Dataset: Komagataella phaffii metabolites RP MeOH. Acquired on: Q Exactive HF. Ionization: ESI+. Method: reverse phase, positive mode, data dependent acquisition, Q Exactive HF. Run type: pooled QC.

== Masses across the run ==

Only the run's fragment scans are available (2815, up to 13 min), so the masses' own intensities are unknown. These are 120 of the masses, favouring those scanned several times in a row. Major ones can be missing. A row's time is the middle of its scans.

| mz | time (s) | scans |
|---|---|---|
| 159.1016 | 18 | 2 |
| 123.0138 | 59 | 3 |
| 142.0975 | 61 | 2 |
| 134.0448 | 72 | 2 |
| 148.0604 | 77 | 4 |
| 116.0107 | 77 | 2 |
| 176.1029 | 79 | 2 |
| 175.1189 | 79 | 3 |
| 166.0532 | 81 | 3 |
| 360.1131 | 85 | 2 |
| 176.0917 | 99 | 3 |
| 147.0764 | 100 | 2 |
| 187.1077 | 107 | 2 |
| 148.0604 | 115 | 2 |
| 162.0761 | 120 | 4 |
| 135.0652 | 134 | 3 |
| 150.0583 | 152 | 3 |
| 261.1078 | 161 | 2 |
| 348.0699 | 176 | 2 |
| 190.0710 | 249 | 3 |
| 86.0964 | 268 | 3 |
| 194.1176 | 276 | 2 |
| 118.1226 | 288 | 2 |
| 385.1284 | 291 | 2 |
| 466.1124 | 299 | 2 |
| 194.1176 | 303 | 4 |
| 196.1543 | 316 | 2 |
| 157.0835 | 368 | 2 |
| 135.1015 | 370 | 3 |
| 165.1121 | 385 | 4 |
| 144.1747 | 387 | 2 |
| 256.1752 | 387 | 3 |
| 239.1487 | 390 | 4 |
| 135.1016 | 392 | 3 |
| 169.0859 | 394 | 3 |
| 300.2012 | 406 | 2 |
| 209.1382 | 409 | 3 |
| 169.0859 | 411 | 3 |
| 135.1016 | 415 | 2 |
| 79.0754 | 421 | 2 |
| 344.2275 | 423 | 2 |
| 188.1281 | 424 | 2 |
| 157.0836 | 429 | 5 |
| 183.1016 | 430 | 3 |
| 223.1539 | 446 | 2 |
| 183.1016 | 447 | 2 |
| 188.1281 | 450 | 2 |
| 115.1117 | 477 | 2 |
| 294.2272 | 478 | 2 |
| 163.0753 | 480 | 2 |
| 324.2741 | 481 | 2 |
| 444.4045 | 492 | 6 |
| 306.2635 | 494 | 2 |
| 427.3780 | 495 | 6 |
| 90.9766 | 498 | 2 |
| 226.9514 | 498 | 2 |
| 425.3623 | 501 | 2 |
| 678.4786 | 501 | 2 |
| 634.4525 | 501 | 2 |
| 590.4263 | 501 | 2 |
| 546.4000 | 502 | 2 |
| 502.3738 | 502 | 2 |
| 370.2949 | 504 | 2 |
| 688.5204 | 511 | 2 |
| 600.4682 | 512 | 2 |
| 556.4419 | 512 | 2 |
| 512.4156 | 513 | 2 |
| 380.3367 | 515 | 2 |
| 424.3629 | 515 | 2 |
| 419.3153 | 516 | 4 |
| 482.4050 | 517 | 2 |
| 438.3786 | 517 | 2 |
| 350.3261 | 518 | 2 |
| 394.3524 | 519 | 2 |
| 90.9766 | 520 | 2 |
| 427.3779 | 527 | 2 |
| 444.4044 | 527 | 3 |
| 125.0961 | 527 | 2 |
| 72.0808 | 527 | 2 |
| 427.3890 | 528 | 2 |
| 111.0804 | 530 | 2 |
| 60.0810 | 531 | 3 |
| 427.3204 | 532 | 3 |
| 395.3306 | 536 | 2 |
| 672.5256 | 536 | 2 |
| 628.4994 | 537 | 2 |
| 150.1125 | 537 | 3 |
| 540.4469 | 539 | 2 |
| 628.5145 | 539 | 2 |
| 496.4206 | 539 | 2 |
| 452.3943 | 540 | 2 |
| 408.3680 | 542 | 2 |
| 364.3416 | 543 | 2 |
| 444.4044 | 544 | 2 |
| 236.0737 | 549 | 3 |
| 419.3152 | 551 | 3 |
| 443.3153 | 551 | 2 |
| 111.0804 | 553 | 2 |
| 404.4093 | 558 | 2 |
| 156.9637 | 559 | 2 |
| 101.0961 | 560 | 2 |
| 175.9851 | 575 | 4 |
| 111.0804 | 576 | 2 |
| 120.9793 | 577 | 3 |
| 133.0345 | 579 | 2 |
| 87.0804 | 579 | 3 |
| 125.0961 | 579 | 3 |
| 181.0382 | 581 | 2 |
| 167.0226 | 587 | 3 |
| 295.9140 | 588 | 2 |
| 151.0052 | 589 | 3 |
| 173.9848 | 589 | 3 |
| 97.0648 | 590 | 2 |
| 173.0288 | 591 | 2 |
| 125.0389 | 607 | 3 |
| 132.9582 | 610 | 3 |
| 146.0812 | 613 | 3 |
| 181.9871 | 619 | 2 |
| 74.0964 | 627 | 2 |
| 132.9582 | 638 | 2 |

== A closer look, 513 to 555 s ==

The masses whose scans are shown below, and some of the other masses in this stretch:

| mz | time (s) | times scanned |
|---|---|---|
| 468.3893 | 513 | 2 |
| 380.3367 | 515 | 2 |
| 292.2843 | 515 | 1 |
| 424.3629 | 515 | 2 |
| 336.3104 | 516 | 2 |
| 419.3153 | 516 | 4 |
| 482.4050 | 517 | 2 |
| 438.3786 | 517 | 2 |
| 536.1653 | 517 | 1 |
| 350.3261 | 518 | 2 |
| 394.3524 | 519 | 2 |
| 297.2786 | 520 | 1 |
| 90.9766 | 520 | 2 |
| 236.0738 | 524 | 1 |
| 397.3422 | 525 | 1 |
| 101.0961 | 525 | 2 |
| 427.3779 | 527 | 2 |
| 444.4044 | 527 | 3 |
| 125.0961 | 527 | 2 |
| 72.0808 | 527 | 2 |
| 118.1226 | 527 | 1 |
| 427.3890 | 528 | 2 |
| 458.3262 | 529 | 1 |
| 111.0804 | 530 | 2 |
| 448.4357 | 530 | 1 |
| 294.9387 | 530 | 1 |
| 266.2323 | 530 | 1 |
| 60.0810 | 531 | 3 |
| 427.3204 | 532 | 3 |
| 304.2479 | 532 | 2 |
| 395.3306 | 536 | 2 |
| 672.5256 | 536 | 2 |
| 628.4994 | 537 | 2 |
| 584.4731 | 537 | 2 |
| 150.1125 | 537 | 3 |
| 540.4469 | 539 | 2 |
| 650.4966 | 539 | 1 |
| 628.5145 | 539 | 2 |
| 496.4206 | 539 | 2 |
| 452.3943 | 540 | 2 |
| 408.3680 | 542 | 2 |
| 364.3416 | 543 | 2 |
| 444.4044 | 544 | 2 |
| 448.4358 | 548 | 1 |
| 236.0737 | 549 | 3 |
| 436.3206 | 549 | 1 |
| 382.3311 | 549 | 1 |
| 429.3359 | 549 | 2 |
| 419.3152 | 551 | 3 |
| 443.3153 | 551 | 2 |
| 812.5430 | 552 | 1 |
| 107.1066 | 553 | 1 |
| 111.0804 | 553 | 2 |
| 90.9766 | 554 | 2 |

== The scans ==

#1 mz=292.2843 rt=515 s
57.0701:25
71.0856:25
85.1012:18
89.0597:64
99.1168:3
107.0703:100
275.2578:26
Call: [M+NH4]+ of C16H34O3; a weak lead is 2-(2-dodecoxyethoxy)ethanol, CCCCCCCCCCCCOCCOCCO or something close to it. Class: Organooxygen compounds.
Peak assignments:
57.0701 C4H9+
71.0856 C5H11+
85.1012 C6H13+
107.0703 C4H11O3+
275.2578 C16H35O3+

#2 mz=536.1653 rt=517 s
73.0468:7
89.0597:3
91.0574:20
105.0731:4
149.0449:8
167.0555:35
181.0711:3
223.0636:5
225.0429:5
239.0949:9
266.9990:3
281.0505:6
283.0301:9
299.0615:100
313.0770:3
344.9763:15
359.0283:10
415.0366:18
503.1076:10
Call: Reads as siloxane background ion.

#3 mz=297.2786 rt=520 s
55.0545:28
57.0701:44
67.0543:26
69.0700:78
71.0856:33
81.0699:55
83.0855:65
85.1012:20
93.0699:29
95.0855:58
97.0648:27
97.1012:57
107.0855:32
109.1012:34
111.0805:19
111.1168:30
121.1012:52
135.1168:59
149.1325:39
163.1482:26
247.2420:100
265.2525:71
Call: A weak lead: FA 18:1 methyl ester, C19H36O2, [M+H]+.
Peak assignments:
55.0545 C4H7+
57.0701 C4H9+
67.0543 C5H7+
69.0700 C5H9+
71.0856 C5H11+
81.0699 C6H9+
83.0855 C6H11+
85.1012 C6H13+
93.0699 C7H9+
95.0855 C7H11+
97.0648 C6H9O+
97.1012 C7H13+
107.0855 C8H11+
109.1012 C8H13+
111.0805 C7H11O+
111.1168 C8H15+
121.1012 C9H13+
135.1168 C10H15+
149.1325 C11H17+
163.1482 C12H19+
247.2420 C18H31+
265.2525 C18H33O+

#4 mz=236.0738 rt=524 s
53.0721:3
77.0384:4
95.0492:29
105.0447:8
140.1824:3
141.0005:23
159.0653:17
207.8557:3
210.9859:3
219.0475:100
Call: Likely Diphenylsulfone, O=S(=O)(c1ccccc1)c1ccccc1 (C12H10O2S, [M+NH4]+). Class: Benzene and substituted derivatives.
Ranked candidates for C12H10O2S [M+NH4]+:
0.73 Diphenylsulfone, O=S(=O)(c1ccccc1)c1ccccc1
0.27 none of these
Peak assignments:
77.0384 C6H5+ phenyl
95.0492 C6H7O+
141.0005 C6H5O2S+ (*S(=O)(=O)c1ccccc1)
219.0475 C12H11O2S+

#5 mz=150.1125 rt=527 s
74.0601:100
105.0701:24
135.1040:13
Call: Likely formula C6H15NO3 ([M+H]+, ion C6H16NO3+).
Peak assignments:
74.0601 C3H8NO+

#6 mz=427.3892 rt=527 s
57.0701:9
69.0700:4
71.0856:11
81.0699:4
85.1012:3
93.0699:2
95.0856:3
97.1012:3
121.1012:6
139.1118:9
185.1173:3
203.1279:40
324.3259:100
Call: Likely formula C25H50N2O3 ([M+H]+, ion C25H51N2O3+). Class: Carboxylic acids and derivatives.
Ranked candidates for C25H50N2O3 [M+H]+:
0.53 carboxymethyl-dimethyl-[3-(octadecanoylamino)propyl]azanium, CCCCCCCCCCCCCCCCCC(=O)NCCC[N+](C)(C)CC(=O)[O-]
0.03 CC(C)CCCCCCCCCCCCCCC(=O)NCCC[N+](C)(C)CC(=O)[O-]
0.44 none of these
Peak assignments:
57.0701 C4H9+
69.0700 C5H9+
71.0856 C5H11+
81.0699 C6H9+
121.1012 C9H13+
139.1118 C9H15O+
324.3259 C21H42NO+

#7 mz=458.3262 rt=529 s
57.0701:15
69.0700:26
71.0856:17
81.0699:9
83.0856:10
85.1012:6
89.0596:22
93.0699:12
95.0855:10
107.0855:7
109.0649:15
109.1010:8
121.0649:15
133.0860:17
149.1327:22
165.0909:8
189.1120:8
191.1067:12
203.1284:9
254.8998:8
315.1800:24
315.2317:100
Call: Tentative composition C28H44NO4+.
Peak assignments:
57.0701 C4H9+
69.0700 C5H9+
71.0856 C5H11+
81.0699 C6H9+
83.0856 C6H11+
85.1012 C6H13+
93.0699 C7H9+
95.0855 C7H11+
107.0855 C8H11+
109.0649 C7H9O+
109.1010 C8H13+
121.0649 C8H9O+
149.1327 C11H17+
165.0909 C10H13O2+
189.1120 C9H17O4+
191.1067 C12H15O2+
203.1284 C10H19O4+
315.2317 C21H31O2+

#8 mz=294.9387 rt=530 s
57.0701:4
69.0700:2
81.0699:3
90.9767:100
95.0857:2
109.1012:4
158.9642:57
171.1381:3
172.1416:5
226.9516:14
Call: Reads as salt cluster ion.

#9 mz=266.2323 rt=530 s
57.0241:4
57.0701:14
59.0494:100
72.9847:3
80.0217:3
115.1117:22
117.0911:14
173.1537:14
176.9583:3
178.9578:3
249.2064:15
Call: [M+NH4]+ of C13H28O4; a weak lead is Tri(propylene glycol) butyl ether, CCCCOCC(C)OCC(C)OCC(C)O or something close to it. Class: Organooxygen compounds.
Ranked candidates for C13H28O4 [M+NH4]+:
0.19 Tri(propylene glycol) butyl ether, CCCCOCC(C)OCC(C)OCC(C)O
0.14 3-[3-(3-butoxypropoxy)propoxy]propan-1-ol, CCCCOCCCOCCCOCCCO
0.67 none of these
Peak assignments:
57.0701 C4H9+
59.0494 C3H7O+
115.1117 C7H15O+
117.0911 C6H13O2+
173.1537 C10H21O2+
249.2064 C13H29O4+

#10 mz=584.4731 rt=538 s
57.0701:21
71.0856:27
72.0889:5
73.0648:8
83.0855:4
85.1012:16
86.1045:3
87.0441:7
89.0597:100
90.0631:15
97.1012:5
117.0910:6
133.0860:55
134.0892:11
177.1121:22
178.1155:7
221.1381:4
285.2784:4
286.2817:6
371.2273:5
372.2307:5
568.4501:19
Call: [M+NH4]+ of C30H62O9; a weak lead is CCCCCCCCCCCCCCOCCOCCOCCOCCOCCOCCOCCOCCO or something close to it. Class: Organooxygen compounds.
Peak assignments:
57.0701 C4H9+
71.0856 C5H11+
73.0648 C4H9O+
85.1012 C6H13+
87.0441 C4H7O2+
89.0597 C4H9O2+
97.1012 C7H13+
117.0910 C6H13O2+
133.0860 C6H13O3+
177.1121 C8H17O4+
221.1381 C10H21O5+
285.2784 C18H37O2+
371.2273 C16H35O9+

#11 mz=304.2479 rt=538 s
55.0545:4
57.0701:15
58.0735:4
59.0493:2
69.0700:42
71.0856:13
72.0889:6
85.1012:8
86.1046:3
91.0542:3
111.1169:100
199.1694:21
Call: [M+NH4]+ of C16H30O4; best candidate, uncertain: 2,2,4-Trimethyl-1,3-pentadienol diisobutyrate, CC(C)C(=O)OCC(C)(C)C(OC(=O)C(C)C)C(C)C. Class: Carboxylic acids and derivatives.
Ranked candidates for C16H30O4 [M+NH4]+:
0.52 2,2,4-Trimethyl-1,3-pentadienol diisobutyrate, CC(C)C(=O)OCC(C)(C)C(OC(=O)C(C)C)C(C)C
0.04 (3-butanoyloxy-2,2,4-trimethylpentyl) butanoate, CCCC(=O)OCC(C)(C)C(OC(=O)CCC)C(C)C
0.44 none of these
Peak assignments:
55.0545 C4H7+
57.0701 C4H9+
69.0700 C5H9+
71.0856 C5H11+
85.1012 C6H13+
111.1169 C8H15+
199.1694 C12H23O2+

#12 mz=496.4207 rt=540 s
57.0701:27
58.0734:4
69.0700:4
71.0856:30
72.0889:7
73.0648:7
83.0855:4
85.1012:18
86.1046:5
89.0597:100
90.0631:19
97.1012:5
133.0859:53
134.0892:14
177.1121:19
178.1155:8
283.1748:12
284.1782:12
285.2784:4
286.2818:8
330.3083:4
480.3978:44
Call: [M+NH4]+ of C26H54O7; a weak lead is 3,6,9,12,15,18-Hexaoxadotriacontan-1-ol, CCCCCCCCCCCCCCOCCOCCOCCOCCOCCOCCO or something close to it. Class: Organooxygen compounds.
Peak assignments:
57.0701 C4H9+
71.0856 C5H11+
73.0648 C4H9O+
85.1012 C6H13+
97.1012 C7H13+
283.1748 C12H27O7+

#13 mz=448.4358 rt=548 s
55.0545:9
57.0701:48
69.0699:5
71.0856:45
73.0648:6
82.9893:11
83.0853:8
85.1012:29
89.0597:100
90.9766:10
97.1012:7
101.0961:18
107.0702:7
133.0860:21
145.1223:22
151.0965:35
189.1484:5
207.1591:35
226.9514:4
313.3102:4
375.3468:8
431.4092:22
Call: Likely formula C26H54O4 ([M+NH4]+, ion C26H58NO4+). Class: Organooxygen compounds.
Ranked candidates for C26H54O4 [M+NH4]+:
0.49 2-[2-(2-icosoxyethoxy)ethoxy]ethanol, CCCCCCCCCCCCCCCCCCCCOCCOCCOCCO
0.07 1-[2-[2-(2-decoxyethoxy)ethoxy]ethoxy]decane, CCCCCCCCCCOCCOCCOCCOCCCCCCCCCC
0.05 CC(C)CCCC(C)CCOCCOCCOCCOCCC(C)CCCC(C)C
0.05 CC(C)CCCC(C)CCCC(C)CCCC(C)CCOCCOCCOCCO
0.34 none of these
Peak assignments:
55.0545 C4H7+
57.0701 C4H9+
69.0699 C5H9+
71.0856 C5H11+
73.0648 C4H9O+
83.0853 C6H11+
85.1012 C6H13+
97.1012 C7H13+
101.0961 C6H13O+
107.0702 C4H11O3+
145.1223 C8H17O2+
151.0965 C6H15O4+
189.1484 C10H21O3+
207.1591 C10H23O4+
375.3468 C22H47O4+
431.4092 C26H55O4+

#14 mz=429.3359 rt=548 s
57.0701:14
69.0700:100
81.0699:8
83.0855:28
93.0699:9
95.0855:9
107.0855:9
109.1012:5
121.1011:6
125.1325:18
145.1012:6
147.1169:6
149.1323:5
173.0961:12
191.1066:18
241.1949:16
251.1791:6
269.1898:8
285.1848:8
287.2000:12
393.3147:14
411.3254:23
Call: [M+H]+ of C28H44O3. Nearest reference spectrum Ergosterol peroxide, CC(C)C(C)C=CC(C)C1CCC2C1(C)CCC1C23C=CC2(CC(O)CCC12C)OO3; the fit is partial, so an isomer is as likely. (Lipids and lipid-like molecules > Steroids and steroid derivatives).
Peak assignments:
57.0701 C4H9+
69.0700 C5H9+
81.0699 C6H9+
83.0855 C6H11+
93.0699 C7H9+
95.0855 C7H11+
107.0855 C8H11+
109.1012 C8H13+
121.1011 C9H13+
125.1325 C9H17+
145.1012 C11H13+
147.1169 C11H15+
149.1323 C11H17+
241.1949 C18H25+
269.1898 C19H25O+
285.1848 C19H25O2+
287.2000 C19H27O2+
393.3147 C28H41O+
411.3254 C28H43O2+

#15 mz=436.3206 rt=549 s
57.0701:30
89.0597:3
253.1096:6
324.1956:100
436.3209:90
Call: Tentative composition C29H42NO2+.
Ranked candidates for C29H41NO2 [M+H]+:
0.12 CC(C)(C)CC(C)(C)N=C1OC2(C=C(C(C)(C)C)C(=O)C(C(C)(C)C)=C2)c2ccccc21
0.06 CC(C)(C)CC(C)(C)N=C1OC2(C=C(C(C)(C)C)C(=O)C=C2C(C)(C)C)c2ccccc21
0.82 none of these
Peak assignments:
57.0701 C4H9+
324.1956 C21H26NO2+
436.3209 C29H42NO2+ precursor

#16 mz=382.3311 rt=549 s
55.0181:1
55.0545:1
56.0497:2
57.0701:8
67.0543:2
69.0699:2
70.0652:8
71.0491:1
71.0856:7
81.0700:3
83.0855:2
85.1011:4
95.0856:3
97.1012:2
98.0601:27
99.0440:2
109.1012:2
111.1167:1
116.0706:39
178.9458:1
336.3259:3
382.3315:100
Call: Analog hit: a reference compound | CCCCCCCCCCCCCCCCCC(=O)NCCCC(=O)O | [M+H]+ | delta +12.0000 | +C. Formula C23H43NO3, [M+H]+. The scaffold is a hypothesis.
Peak assignments:
55.0545 C4H7+
57.0701 C4H9+
67.0543 C5H7+
69.0699 C5H9+
71.0856 C5H11+
81.0700 C6H9+
83.0855 C6H11+
85.1011 C6H13+
95.0856 C7H11+
97.1012 C7H13+
98.0601 C5H8NO+
99.0440 C5H7O2+
109.1012 C8H13+
116.0706 C5H10NO2+
382.3315 C23H44NO3+ precursor

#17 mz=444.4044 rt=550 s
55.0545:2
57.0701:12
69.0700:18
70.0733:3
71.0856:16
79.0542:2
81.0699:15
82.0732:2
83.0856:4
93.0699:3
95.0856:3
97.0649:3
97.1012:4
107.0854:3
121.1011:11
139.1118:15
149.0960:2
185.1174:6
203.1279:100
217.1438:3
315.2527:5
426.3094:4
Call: Likely formula C26H50O4 ([M+NH4]+, ion C26H54NO4+). Class: Fatty Acyls.
Ranked candidates for C26H50O4 [M+NH4]+:
0.47 Dioctyl sebacate, CCCCCCCCOC(=O)CCCCCCCCC(=O)OCCCCCCCC
0.09 bis(6-methylheptyl) decanedioate, CC(C)CCCCCOC(=O)CCCCCCCCC(=O)OCCCCCC(C)C
0.44 none of these
Peak assignments:
57.0701 C4H9+
69.0700 C5H9+
71.0856 C5H11+
81.0699 C6H9+
83.0856 C6H11+
97.1012 C7H13+
121.1011 C9H13+
139.1118 C9H15O+
185.1174 C10H17O3+
203.1279 C10H19O4+
315.2527 C18H35O4+

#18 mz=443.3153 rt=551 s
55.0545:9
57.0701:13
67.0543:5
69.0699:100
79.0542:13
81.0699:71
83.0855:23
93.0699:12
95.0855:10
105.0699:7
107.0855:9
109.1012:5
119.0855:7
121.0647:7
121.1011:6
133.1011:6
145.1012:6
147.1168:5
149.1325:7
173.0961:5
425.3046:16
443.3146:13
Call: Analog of Ergosterol peroxide (CC(C)C(C)C=CC(C)C1CCC2C1(C)CCC1C23C=CC2(CC(O)CCC12C)OO3); mass difference +13.9793, +O -H2. Likely C28H42O4, observed as [M+H]+. Suggests CH2 oxidized to a carbonyl. Treat the relationship as a lead only.
Peak assignments:
55.0545 C4H7+
57.0701 C4H9+
67.0543 C5H7+
69.0699 C5H9+
79.0542 C6H7+
81.0699 C6H9+
83.0855 C6H11+
93.0699 C7H9+
95.0855 C7H11+
105.0699 C8H9+
107.0855 C8H11+
109.1012 C8H13+
119.0855 C9H11+
121.0647 C8H9O+
121.1011 C9H13+
133.1011 C10H13+
145.1012 C11H13+
147.1168 C11H15+
173.0961 C12H13O+
443.3146 C28H43O4+ precursor

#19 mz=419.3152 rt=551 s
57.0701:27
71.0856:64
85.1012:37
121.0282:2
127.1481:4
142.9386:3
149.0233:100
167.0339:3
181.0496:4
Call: Level 4: C26H42O4 | [M+H]+.
Peak assignments:
57.0701 C4H9+
71.0856 C5H11+
85.1012 C6H13+
149.0233 C8H5O3+
181.0496 C9H9O4+

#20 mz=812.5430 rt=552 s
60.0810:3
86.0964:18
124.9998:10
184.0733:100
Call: The ion is C44H79NO10P+. Class: Glycerophospholipids.
Peak assignments:
86.0964 C5H12N+
124.9998 C2H6O4P+
184.0733 C5H15NO4P+

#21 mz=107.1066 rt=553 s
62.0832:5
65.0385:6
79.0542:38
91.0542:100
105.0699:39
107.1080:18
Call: No confident formula. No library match.

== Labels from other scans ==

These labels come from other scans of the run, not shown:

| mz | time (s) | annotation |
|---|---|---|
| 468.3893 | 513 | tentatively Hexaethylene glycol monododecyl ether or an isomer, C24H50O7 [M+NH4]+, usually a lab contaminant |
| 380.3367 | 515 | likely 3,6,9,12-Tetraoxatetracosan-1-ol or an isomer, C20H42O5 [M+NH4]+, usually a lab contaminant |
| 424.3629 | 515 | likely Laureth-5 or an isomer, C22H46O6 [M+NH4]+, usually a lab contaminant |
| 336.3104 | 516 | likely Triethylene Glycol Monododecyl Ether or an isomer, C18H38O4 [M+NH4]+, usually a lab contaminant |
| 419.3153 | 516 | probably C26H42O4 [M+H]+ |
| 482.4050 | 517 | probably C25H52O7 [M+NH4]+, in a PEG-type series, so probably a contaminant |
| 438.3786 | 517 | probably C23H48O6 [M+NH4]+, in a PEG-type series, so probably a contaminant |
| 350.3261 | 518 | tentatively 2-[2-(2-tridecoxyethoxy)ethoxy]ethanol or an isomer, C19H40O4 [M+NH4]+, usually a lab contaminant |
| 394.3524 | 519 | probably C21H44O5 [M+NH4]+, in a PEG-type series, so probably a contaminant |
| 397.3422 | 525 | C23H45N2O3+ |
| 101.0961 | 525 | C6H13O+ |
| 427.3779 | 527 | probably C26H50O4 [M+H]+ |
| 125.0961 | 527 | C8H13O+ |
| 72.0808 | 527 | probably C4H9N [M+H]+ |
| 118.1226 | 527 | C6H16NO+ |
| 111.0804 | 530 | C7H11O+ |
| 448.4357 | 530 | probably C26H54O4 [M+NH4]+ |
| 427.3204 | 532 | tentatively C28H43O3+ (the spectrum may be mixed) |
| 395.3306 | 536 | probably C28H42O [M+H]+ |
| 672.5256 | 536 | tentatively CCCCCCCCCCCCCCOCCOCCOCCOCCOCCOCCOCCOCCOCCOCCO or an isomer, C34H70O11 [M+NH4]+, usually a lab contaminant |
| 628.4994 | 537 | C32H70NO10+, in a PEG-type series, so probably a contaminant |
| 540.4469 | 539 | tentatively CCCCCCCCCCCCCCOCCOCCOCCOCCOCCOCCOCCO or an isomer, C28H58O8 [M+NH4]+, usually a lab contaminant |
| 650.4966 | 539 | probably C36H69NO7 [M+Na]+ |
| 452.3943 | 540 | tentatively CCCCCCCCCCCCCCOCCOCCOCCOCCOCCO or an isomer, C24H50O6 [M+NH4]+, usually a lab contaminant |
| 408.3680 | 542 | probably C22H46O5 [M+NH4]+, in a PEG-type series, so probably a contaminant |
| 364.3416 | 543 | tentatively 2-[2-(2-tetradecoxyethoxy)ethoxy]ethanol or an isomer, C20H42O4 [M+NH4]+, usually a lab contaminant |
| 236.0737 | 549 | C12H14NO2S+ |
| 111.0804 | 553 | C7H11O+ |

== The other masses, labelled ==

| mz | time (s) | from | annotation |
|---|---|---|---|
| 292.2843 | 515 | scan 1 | tentatively 2-(2-dodecoxyethoxy)ethanol or an isomer, C16H34O3 [M+NH4]+, usually a lab contaminant |
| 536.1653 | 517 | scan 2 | probably a siloxane background ion |
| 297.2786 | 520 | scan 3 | tentatively FA 18:1 methyl ester, C19H36O2 [M+H]+ |
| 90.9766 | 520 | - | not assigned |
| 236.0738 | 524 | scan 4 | likely Diphenylsulfone, C12H10O2S [M+NH4]+, usually a lab contaminant |
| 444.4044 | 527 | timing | probably [M+NH4]+ of the molecule that gives 427.3779 (C26H50O4) |
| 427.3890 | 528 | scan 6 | probably C25H50N2O3 [M+H]+ |
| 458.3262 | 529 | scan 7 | tentatively C28H44NO4+ |
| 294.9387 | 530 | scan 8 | probably a salt cluster ion |
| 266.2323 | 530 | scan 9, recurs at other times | tentatively Tri(propylene glycol) butyl ether or an isomer, C13H28O4 [M+NH4]+, usually a lab contaminant (perhaps background, or a peak's tail) |
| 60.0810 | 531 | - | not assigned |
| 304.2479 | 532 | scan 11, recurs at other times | tentatively 2,2,4-Trimethyl-1,3-pentadienol diisobutyrate, C16H30O4 [M+NH4]+, usually a lab contaminant (perhaps background, or a peak's tail) |
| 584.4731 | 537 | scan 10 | tentatively CCCCCCCCCCCCCCOCCOCCOCCOCCOCCOCCOCCOCCO or an isomer, C30H62O9 [M+NH4]+, usually a lab contaminant |
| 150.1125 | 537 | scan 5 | probably C6H15NO3 [M+H]+ |
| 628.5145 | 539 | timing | probably [M+H]+ of the molecule that gives 650.4966 (C36H69NO7) |
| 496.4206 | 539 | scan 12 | tentatively 3,6,9,12,15,18-Hexaoxadotriacontan-1-ol or an isomer, C26H54O7 [M+NH4]+, usually a lab contaminant |
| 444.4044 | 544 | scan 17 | probably C26H50O4 [M+NH4]+ |
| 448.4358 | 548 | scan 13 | probably C26H54O4 [M+NH4]+ |
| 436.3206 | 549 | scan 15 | tentatively C29H42NO2+ |
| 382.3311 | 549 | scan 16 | probably C23H43NO3 [M+H]+ |
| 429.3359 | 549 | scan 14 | tentatively Ergosterol peroxide or an isomer, C28H44O3 [M+H]+ |
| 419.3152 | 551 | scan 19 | probably C26H42O4 [M+H]+ |
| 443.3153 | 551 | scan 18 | probably C28H42O4 [M+H]+ |
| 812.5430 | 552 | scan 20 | C44H79NO10P+ |
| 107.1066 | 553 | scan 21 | not assigned |
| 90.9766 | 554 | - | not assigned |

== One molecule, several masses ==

- At 527 s, 2 masses probably come from one molecule, C26H50O4: 427.3779 [M+H]+ and 444.4044 [M+NH4]+.
- At 539 s, 2 masses probably come from one molecule, C36H69NO7: 650.4966 [M+Na]+ and 628.5145 [M+H]+.